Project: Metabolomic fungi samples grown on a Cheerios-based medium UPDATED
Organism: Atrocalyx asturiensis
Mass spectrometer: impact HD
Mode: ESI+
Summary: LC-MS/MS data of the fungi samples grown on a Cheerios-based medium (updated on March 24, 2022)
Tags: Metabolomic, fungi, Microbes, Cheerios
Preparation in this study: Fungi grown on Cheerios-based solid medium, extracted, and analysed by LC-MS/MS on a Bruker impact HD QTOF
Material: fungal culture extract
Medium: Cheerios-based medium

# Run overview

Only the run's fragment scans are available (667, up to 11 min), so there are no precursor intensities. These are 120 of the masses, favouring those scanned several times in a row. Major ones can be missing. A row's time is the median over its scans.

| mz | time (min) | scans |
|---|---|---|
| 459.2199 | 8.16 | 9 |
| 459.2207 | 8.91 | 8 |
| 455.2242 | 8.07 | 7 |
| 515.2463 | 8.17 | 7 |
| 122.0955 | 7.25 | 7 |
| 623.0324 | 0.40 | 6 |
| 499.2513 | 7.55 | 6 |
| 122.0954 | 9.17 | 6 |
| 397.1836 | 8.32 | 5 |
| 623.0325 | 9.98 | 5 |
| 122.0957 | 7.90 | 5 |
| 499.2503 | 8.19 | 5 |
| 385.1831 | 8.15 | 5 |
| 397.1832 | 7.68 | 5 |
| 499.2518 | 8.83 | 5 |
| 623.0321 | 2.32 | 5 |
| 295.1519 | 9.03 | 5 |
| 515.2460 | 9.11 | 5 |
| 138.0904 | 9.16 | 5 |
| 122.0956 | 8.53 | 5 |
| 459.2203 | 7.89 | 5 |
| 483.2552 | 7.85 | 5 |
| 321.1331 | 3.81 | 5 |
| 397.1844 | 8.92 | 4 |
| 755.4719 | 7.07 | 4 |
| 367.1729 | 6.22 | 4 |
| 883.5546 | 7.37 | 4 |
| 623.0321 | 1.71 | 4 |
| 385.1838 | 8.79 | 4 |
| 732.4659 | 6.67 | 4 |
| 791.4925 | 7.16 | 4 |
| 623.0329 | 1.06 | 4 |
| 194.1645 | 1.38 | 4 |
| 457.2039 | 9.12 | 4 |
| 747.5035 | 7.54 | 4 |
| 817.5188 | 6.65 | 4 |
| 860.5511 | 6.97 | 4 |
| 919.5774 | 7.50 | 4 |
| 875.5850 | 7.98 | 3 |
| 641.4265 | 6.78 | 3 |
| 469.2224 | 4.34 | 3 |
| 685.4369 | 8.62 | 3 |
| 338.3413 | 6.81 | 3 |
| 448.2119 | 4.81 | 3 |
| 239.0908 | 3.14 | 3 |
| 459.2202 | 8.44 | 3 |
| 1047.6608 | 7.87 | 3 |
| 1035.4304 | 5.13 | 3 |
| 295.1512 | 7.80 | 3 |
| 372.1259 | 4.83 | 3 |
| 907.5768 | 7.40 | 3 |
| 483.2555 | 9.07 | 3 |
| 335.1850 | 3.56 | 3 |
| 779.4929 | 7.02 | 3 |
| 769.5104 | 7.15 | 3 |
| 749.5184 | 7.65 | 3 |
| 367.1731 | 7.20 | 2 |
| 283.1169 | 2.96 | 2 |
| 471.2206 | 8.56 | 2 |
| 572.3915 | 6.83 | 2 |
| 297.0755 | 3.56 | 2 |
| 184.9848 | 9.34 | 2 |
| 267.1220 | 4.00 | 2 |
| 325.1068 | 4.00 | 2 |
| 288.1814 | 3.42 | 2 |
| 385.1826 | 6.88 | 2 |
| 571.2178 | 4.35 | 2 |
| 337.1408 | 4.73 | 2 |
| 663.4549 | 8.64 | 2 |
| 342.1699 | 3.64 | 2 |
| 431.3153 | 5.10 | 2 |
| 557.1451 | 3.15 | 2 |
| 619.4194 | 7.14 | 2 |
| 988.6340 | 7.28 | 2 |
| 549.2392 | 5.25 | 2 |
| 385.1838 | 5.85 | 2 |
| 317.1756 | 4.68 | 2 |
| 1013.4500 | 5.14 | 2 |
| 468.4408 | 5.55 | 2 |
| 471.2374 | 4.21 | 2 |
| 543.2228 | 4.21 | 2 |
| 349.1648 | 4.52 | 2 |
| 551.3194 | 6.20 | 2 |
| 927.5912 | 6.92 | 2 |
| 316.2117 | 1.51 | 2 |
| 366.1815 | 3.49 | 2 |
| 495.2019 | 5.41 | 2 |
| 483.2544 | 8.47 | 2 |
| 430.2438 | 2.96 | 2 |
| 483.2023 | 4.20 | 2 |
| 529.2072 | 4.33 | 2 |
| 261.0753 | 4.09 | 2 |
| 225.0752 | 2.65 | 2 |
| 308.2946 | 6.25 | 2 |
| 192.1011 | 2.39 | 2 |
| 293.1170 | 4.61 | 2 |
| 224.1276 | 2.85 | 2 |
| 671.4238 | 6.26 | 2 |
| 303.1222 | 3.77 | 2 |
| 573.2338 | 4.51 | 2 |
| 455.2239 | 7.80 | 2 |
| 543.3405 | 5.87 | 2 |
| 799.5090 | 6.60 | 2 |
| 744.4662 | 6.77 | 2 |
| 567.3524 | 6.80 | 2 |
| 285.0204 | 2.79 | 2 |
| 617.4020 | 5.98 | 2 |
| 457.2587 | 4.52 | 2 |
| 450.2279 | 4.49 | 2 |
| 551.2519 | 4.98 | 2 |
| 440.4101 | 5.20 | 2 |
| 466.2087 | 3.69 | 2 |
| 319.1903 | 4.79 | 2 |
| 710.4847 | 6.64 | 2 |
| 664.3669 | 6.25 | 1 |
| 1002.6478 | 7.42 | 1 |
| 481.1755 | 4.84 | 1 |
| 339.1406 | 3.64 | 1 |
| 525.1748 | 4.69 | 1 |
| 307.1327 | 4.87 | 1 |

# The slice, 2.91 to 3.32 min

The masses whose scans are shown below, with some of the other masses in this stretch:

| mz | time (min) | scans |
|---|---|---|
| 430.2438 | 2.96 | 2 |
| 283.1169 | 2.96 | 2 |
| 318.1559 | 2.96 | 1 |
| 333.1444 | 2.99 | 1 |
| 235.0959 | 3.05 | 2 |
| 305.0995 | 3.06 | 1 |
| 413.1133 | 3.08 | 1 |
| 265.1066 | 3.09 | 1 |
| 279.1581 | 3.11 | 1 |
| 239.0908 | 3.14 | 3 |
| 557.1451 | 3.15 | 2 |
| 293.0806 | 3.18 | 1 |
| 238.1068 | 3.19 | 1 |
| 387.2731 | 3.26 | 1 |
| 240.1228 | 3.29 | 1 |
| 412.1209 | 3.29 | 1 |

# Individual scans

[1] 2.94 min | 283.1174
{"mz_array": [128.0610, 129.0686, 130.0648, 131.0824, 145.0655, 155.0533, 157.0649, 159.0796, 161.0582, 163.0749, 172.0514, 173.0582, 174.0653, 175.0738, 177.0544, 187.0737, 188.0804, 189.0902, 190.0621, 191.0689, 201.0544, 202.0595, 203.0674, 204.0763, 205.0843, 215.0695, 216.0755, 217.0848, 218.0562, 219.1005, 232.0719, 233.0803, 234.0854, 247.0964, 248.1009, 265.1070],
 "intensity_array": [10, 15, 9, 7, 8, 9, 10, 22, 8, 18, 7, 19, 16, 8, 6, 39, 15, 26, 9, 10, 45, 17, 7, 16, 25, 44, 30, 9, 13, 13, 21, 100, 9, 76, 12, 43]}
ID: Likely formula C14H18O6 ([M+H]+, ion C14H19O6+). Confidence 0.98.
Peaks: m/z 128.0610 C10H8+• | m/z 129.0686 C10H9+ | m/z 155.0533 C4H11O6+ | m/z 157.0649 C11H9O+ | m/z 159.0796 C11H11O+ | m/z 161.0582 C10H9O2+ | m/z 163.0749 C10H11O2+ | m/z 173.0582 C11H9O2+ | m/z 174.0653 C11H10O2+• | m/z 175.0738 C11H11O2+ | m/z 177.0544 C10H9O3+ | m/z 187.0737 C12H11O2+ | m/z 189.0902 C12H13O2+ (loss of C2H6O4) | m/z 191.0689 C11H11O3+ (loss of C3H8O3) | m/z 201.0544 C12H9O3+ | m/z 203.0674 C12H11O3+ | m/z 204.0763 C12H12O3+• | m/z 205.0843 C12H13O3+ (loss of C2H6O3) | m/z 215.0695 C13H11O3+ | m/z 216.0755 C13H12O3+• | m/z 217.0848 C13H13O3+ | m/z 218.0562 C12H10O4+• | m/z 219.1005 C13H15O3+ (loss of CH2O2 + H2O) | m/z 232.0719 C13H12O4+• | m/z 233.0803 C13H13O4+ | m/z 247.0964 C14H15O4+ (loss of 2 H2O) | m/z 265.1070 C14H17O5+ (loss of H2O)

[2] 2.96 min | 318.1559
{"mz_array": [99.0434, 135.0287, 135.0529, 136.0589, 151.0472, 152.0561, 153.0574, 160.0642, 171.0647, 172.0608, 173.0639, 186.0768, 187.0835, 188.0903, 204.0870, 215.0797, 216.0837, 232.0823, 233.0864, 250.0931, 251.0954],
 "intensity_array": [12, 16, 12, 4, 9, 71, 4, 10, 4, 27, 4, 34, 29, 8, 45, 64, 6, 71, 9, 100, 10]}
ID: Neutral losses: C5H8 to 250.0931. No formula scored well. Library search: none.

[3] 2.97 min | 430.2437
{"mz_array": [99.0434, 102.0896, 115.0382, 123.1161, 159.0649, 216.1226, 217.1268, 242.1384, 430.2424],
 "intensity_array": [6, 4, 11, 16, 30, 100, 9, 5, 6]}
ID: Likely COC(=O)CCC(=O)OCCN1C(C)(C)CC(OC(=O)CCC(=O)OC)CC1(C)C (C21H35NO8, [M+H]+). Confidence 0.78. Likely class: Carboxylic acids and derivatives.
Peaks: m/z 99.0434 C5H7O2+ | m/z 115.0382 C5H7O3+ from *C(=O)CCC(=O)OC | m/z 123.1161 C9H15+ | m/z 159.0649 C7H11O4+ from *CCOC(=O)CCC(=O)OC | m/z 216.1226 C10H18NO4+ | m/z 242.1384 C12H20NO4+ | m/z 430.2424 C21H36NO8+ (precursor)
Candidates for C21H35NO8 [M+H]+, with the chance of each: COC(=O)CCC(=O)OCCN1C(C)(C)CC(OC(=O)CCC(=O)OC)CC1(C)C 78% | not listed 22%

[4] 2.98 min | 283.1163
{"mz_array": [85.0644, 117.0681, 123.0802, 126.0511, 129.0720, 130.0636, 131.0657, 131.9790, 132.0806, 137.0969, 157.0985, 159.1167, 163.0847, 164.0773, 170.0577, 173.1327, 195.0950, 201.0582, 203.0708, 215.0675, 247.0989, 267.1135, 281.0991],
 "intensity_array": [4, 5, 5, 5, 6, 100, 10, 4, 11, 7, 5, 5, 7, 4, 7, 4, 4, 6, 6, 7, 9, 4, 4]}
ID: Ion formula C14H19O6+; adduct and structure open. This scan alone may not settle the call.

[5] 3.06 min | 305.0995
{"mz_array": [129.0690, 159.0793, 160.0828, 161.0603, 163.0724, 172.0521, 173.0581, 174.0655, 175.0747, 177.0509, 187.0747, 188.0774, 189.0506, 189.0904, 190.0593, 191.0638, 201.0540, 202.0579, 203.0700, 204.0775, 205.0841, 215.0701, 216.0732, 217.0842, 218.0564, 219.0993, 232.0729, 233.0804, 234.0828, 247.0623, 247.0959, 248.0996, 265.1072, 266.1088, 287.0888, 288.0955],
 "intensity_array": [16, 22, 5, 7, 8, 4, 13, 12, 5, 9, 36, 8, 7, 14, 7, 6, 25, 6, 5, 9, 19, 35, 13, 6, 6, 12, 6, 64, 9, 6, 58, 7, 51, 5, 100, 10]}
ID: Best ion formula, uncertain: C14H18NaO6+. Confidence 0.55.
Peaks: m/z 129.0690 C10H9+ | m/z 159.0793 C11H11O+ | m/z 163.0724 C8H12NaO2+ | m/z 173.0581 C11H9O2+ | m/z 174.0655 C11H10O2+• | m/z 175.0747 C11H11O2+ | m/z 177.0509 C8H10NaO3+ | m/z 187.0747 C12H11O2+ | m/z 189.0506 C9H10NaO3+ | m/z 189.0904 C12H13O2+ | m/z 201.0540 C12H9O3+ | m/z 203.0700 C12H11O3+ | m/z 205.0841 C12H13O3+ | m/z 215.0701 C13H11O3+ | m/z 217.0842 C13H13O3+ | m/z 233.0804 C13H13O4+ | m/z 247.0959 C14H15O4+ | m/z 265.1072 C14H17O5+ (loss of HNaO) | m/z 287.0888 C14H16NaO5+ (loss of H2O) | m/z 288.0955 C14H17NaO5+•

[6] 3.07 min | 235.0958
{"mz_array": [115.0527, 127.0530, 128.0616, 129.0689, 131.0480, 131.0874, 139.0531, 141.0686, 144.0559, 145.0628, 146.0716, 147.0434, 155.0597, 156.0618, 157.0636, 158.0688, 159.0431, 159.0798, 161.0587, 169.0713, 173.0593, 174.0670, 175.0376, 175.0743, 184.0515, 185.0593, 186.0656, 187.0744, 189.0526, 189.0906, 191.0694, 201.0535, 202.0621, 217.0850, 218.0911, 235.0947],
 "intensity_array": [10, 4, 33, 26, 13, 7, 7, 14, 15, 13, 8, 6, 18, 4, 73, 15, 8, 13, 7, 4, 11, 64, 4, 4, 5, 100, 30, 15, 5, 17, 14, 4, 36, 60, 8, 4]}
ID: Likely formula C13H14O4 ([M+H]+, ion C13H15O4+). Confidence 0.78.
Peaks: m/z 115.0527 C9H7+ | m/z 128.0616 C10H8+• | m/z 129.0689 C10H9+ | m/z 131.0480 C9H7O+ | m/z 139.0531 C11H7+ | m/z 141.0686 C11H9+ (loss of C2H6O4) | m/z 144.0559 C10H8O+• | m/z 145.0628 C10H9O+ (loss of C3H6O3) | m/z 147.0434 C9H7O2+ (loss of C4H8O2) | m/z 157.0636 C11H9O+ (loss of C2H6O3) | m/z 159.0431 C10H7O2+ (loss of C3H8O2) | m/z 159.0798 C11H11O+ (loss of C2H4O3) | m/z 161.0587 C10H9O2+ (loss of C3H6O2) | m/z 173.0593 C11H9O2+ (loss of C2H6O2) | m/z 174.0670 C11H10O2+• | m/z 175.0376 C10H7O3+ (loss of C3H8O) | m/z 175.0743 C11H11O2+ (loss of C2H4O2) | m/z 185.0593 C12H9O2+ | m/z 187.0744 C12H11O2+ (loss of CH4O2) | m/z 189.0526 C11H9O3+ (loss of C2H6O) | m/z 189.0906 C12H13O2+ (loss of CH2O2) | m/z 191.0694 C11H11O3+ (loss of C2H4O) | m/z 201.0535 C12H9O3+ | m/z 202.0621 C12H10O3+• | m/z 217.0850 C13H13O3+ (loss of H2O) | m/z 235.0947 C13H15O4+ (precursor)

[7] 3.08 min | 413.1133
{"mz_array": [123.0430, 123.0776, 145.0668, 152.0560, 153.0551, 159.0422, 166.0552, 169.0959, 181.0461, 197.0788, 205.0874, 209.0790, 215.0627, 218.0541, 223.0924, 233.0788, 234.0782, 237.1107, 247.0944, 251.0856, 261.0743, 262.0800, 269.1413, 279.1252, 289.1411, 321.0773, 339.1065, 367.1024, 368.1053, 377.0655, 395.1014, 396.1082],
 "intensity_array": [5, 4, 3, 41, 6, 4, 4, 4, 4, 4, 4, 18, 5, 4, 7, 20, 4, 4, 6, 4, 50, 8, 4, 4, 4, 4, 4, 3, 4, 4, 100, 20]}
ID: Neutral losses: H2O to 395.1014. Ranked ion formulas (unconfirmed): C16H21N4O7S+, score 0.30. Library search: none.

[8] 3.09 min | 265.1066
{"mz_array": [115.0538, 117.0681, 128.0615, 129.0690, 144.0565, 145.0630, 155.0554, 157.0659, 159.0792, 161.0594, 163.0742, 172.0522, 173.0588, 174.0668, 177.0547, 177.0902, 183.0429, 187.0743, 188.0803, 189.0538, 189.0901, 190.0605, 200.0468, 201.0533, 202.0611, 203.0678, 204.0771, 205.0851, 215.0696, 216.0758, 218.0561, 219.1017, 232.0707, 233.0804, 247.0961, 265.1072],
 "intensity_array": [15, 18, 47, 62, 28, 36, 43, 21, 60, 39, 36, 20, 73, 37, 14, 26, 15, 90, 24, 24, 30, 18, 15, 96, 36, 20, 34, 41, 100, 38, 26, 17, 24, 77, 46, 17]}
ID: Ion formula C14H17O5+; adduct and structure open. Confidence 0.99.
Peaks: m/z 115.0538 C9H7+ | m/z 117.0681 C9H9+ | m/z 128.0615 C10H8+• | m/z 129.0690 C10H9+ | m/z 144.0565 C10H8O+• | m/z 145.0630 C10H9O+ | m/z 159.0792 C11H11O+ | m/z 161.0594 C10H9O2+ | m/z 163.0742 C10H11O2+ | m/z 173.0588 C11H9O2+ (loss of C3H8O3) | m/z 174.0668 C11H10O2+• | m/z 177.0547 C10H9O3+ (loss of C4H8O2) | m/z 177.0902 C11H13O2+ (loss of C3H4O3) | m/z 183.0429 C12H7O2+ | m/z 187.0743 C12H11O2+ (loss of C2H6O3) | m/z 189.0538 C11H9O3+ (loss of C3H8O2) | m/z 189.0901 C12H13O2+ (loss of C2H4O3) | m/z 190.0605 C11H10O3+• | m/z 200.0468 C12H8O3+• | m/z 201.0533 C12H9O3+ | m/z 202.0611 C12H10O3+• | m/z 203.0678 C12H11O3+ (loss of C2H6O2) | m/z 204.0771 C12H12O3+• | m/z 205.0851 C12H13O3+ (loss of C2H4O2) | m/z 215.0696 C13H11O3+ | m/z 218.0561 C12H10O4+• | m/z 219.1017 C13H15O3+ (loss of CH2O2) | m/z 232.0707 C13H12O4+• | m/z 233.0804 C13H13O4+ (loss of CH4O) | m/z 247.0961 C14H15O4+ (loss of H2O) | m/z 265.1072 C14H17O5+ (precursor)

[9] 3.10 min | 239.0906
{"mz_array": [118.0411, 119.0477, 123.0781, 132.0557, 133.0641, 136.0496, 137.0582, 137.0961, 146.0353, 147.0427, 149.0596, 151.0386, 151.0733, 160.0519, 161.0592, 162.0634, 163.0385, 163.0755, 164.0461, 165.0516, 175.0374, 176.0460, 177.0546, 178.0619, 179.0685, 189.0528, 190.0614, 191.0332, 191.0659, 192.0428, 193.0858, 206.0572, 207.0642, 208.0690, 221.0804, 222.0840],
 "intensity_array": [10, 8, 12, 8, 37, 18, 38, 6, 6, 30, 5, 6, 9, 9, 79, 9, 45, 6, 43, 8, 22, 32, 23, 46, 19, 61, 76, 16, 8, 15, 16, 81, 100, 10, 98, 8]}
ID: Likely formula C12H14O5 ([M+H]+, ion C12H15O5+). Confidence 0.81.
Peaks: m/z 119.0477 C8H7O+ | m/z 133.0641 C9H9O+ | m/z 137.0582 C8H9O2+ | m/z 137.0961 C9H13O+ | m/z 147.0427 C9H7O2+ (loss of C3H8O3) | m/z 149.0596 C9H9O2+ (loss of C3H6O3) | m/z 151.0386 C8H7O3+ (loss of C4H8O2) | m/z 151.0733 C9H11O2+ (loss of C3H4O3) | m/z 161.0592 C10H9O2+ (loss of C2H6O3) | m/z 163.0385 C9H7O3+ (loss of C3H8O2) | m/z 163.0755 C10H11O2+ (loss of C2H4O3) | m/z 164.0461 C9H8O3+• | m/z 175.0374 C10H7O3+ | m/z 176.0460 C10H8O3+• | m/z 177.0546 C10H9O3+ (loss of C2H6O2) | m/z 178.0619 C10H10O3+• | m/z 179.0685 C10H11O3+ (loss of C2H4O2) | m/z 189.0528 C11H9O3+ | m/z 190.0614 C11H10O3+• | m/z 191.0332 C10H7O4+ | m/z 193.0858 C11H13O3+ (loss of CH2O2) | m/z 206.0572 C11H10O4+• | m/z 207.0642 C11H11O4+ (loss of CH4O) | m/z 221.0804 C12H13O4+ (loss of H2O)

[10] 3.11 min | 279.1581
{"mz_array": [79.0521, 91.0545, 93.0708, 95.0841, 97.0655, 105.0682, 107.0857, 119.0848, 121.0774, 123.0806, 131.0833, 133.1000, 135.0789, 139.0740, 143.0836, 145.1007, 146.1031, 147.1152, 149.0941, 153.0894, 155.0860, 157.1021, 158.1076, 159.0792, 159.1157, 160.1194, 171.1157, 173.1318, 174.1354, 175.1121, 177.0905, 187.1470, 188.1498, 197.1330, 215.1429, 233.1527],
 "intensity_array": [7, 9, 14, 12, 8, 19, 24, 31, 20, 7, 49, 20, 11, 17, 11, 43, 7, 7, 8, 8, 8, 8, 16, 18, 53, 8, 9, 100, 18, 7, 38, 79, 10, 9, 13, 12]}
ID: Likely formula C16H22O4 ([M+H]+, ion C16H23O4+). Confidence 0.93.
Peaks: m/z 91.0545 C7H7+ | m/z 95.0841 C7H11+ | m/z 105.0682 C8H9+ | m/z 107.0857 C8H11+ | m/z 119.0848 C9H11+ | m/z 123.0806 C8H11O+ | m/z 133.1000 C10H13+ | m/z 135.0789 C9H11O+ | m/z 139.0740 C8H11O2+ | m/z 143.0836 C11H11+ | m/z 145.1007 C11H13+ | m/z 147.1152 C11H15+ | m/z 149.0941 C10H13O+ | m/z 153.0894 C9H13O2+ | m/z 158.1076 C12H14+• | m/z 159.0792 C11H11O+ | m/z 159.1157 C12H15+ | m/z 171.1157 C13H15+ | m/z 173.1318 C13H17+ | m/z 177.0905 C11H13O2+ | m/z 187.1470 C14H19+ (loss of C2H4O4) | m/z 215.1429 C15H19O+ (loss of CH2O2 + H2O) | m/z 233.1527 C15H21O2+ (loss of CH2O2)

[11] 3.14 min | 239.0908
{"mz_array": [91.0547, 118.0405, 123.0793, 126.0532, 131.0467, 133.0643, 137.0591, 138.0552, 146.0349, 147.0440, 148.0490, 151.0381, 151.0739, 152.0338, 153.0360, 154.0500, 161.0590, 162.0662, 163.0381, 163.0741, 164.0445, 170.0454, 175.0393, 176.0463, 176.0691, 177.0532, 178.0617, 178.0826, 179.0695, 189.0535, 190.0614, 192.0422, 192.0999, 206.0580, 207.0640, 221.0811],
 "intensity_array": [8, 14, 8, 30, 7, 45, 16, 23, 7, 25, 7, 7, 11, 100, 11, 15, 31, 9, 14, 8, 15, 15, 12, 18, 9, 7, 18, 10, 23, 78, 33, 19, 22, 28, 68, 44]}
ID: Likely formula C12H14O5 ([M+H]+, ion C12H15O5+). Confidence 0.82.
Peaks: m/z 91.0547 C7H7+ | m/z 118.0405 C8H6O+• | m/z 123.0793 C8H11O+ | m/z 133.0643 C9H9O+ | m/z 137.0591 C8H9O2+ | m/z 147.0440 C9H7O2+ (loss of C3H8O3) | m/z 151.0381 C8H7O3+ (loss of C4H8O2) | m/z 151.0739 C9H11O2+ (loss of C3H4O3) | m/z 161.0590 C10H9O2+ (loss of C2H6O3) | m/z 163.0381 C9H7O3+ (loss of C3H8O2) | m/z 163.0741 C10H11O2+ (loss of C2H4O3) | m/z 164.0445 C9H8O3+• | m/z 176.0463 C10H8O3+• | m/z 177.0532 C10H9O3+ (loss of C2H6O2) | m/z 178.0617 C10H10O3+• | m/z 179.0695 C10H11O3+ (loss of C2H4O2) | m/z 189.0535 C11H9O3+ | m/z 190.0614 C11H10O3+• | m/z 207.0640 C11H11O4+ (loss of CH4O) | m/z 221.0811 C12H13O4+ (loss of H2O)

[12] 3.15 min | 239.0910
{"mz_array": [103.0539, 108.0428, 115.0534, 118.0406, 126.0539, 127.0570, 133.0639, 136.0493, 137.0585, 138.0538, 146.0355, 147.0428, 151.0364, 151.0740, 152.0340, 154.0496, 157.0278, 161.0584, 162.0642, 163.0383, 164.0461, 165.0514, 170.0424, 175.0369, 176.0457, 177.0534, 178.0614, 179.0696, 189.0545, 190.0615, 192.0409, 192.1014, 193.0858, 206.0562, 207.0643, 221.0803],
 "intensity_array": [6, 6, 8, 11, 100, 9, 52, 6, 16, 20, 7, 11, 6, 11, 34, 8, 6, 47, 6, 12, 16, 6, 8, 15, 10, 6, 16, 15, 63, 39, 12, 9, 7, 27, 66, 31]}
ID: Likely formula C12H14O5 ([M+H]+, ion C12H15O5+). Confidence 0.83.
Peaks: m/z 103.0539 C8H7+ | m/z 115.0534 C9H7+ | m/z 118.0406 C8H6O+• | m/z 133.0639 C9H9O+ | m/z 137.0585 C8H9O2+ | m/z 147.0428 C9H7O2+ (loss of C3H8O3) | m/z 151.0740 C9H11O2+ (loss of C3H4O3) | m/z 161.0584 C10H9O2+ (loss of C2H6O3) | m/z 163.0383 C9H7O3+ (loss of C3H8O2) | m/z 164.0461 C9H8O3+• | m/z 175.0369 C10H7O3+ | m/z 177.0534 C10H9O3+ (loss of C2H6O2) | m/z 178.0614 C10H10O3+• | m/z 179.0696 C10H11O3+ (loss of C2H4O2) | m/z 189.0545 C11H9O3+ | m/z 190.0615 C11H10O3+• | m/z 192.0409 C10H8O4+• | m/z 193.0858 C11H13O3+ (loss of CH2O2) | m/z 206.0562 C11H10O4+• | m/z 207.0643 C11H11O4+ (loss of CH4O) | m/z 221.0803 C12H13O4+ (loss of H2O)

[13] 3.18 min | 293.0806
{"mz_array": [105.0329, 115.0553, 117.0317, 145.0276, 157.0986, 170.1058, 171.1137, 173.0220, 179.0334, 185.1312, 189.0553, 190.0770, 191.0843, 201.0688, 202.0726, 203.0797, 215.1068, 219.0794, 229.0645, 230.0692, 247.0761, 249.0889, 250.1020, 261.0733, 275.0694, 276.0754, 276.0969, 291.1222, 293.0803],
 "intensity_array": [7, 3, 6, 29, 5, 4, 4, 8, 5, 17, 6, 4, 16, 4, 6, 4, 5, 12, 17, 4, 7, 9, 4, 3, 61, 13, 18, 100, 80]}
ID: Likely formula C18H12O4 ([M+H]+, ion C18H13O4+).

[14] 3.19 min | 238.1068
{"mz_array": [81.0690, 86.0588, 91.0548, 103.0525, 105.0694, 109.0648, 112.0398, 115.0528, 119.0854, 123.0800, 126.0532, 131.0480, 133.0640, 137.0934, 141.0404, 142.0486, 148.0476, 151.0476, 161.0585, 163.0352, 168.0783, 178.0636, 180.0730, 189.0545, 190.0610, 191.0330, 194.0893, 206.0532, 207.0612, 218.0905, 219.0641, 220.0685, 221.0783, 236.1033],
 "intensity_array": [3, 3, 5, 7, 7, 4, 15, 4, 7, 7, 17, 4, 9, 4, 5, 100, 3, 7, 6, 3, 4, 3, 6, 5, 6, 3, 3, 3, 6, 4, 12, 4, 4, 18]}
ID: Best ion formula, uncertain: C12H16NO4+. Confidence 0.80.
Peaks: m/z 91.0548 C7H7+ | m/z 103.0525 C8H7+ | m/z 105.0694 C8H9+ | m/z 112.0398 C5H6NO2+ | m/z 119.0854 C9H11+ | m/z 123.0800 C8H11O+ | m/z 126.0532 C6H8NO2+ | m/z 133.0640 C9H9O+ | m/z 142.0486 C6H8NO3+ (loss of C6H8O) | m/z 161.0585 C10H9O2+ (loss of C2H7NO2) | m/z 189.0545 C11H9O3+

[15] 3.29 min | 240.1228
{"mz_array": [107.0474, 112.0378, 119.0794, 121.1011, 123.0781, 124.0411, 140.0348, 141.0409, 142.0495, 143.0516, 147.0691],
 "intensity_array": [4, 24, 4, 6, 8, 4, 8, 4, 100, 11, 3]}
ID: Dihydroisoflavipucine, C12H17NO4, [M+H]+, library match (level 2). SMILES Cc1cc2c(c(=O)[nH]1)OC(C(O)CC(C)C)O2. Belongs to Pyridines and derivatives.
Peaks: m/z 112.0378 C5H6NO2+ | m/z 142.0495 C6H8NO3+ (loss of C6H10O)

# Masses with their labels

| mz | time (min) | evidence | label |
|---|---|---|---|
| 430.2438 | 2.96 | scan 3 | likely COC(=O)CCC(=O)OCCN1C(C)(C)CC(OC(=O)CCC(=O)OC)CC1(C)C, C21H35NO8 [M+H]+, usually a lab contaminant |
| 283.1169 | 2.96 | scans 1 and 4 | probably C14H18O6 [M+H]+ |
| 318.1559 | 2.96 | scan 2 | unassigned |
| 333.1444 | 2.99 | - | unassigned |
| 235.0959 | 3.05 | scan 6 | probably C13H14O4 [M+H]+ |
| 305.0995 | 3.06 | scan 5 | tentatively C14H18NaO6+ |
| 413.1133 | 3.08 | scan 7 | unassigned |
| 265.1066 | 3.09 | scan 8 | C14H17O5+ |
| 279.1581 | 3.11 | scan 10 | probably C16H22O4 [M+H]+ |
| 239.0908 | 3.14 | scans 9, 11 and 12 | probably C12H14O5 [M+H]+ |
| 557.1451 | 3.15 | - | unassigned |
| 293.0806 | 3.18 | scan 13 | probably C18H12O4 [M+H]+ |
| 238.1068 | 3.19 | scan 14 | tentatively C12H16NO4+ |
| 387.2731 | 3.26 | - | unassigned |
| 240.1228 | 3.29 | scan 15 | putatively Dihydroisoflavipucine, C12H17NO4 [M+H]+ |
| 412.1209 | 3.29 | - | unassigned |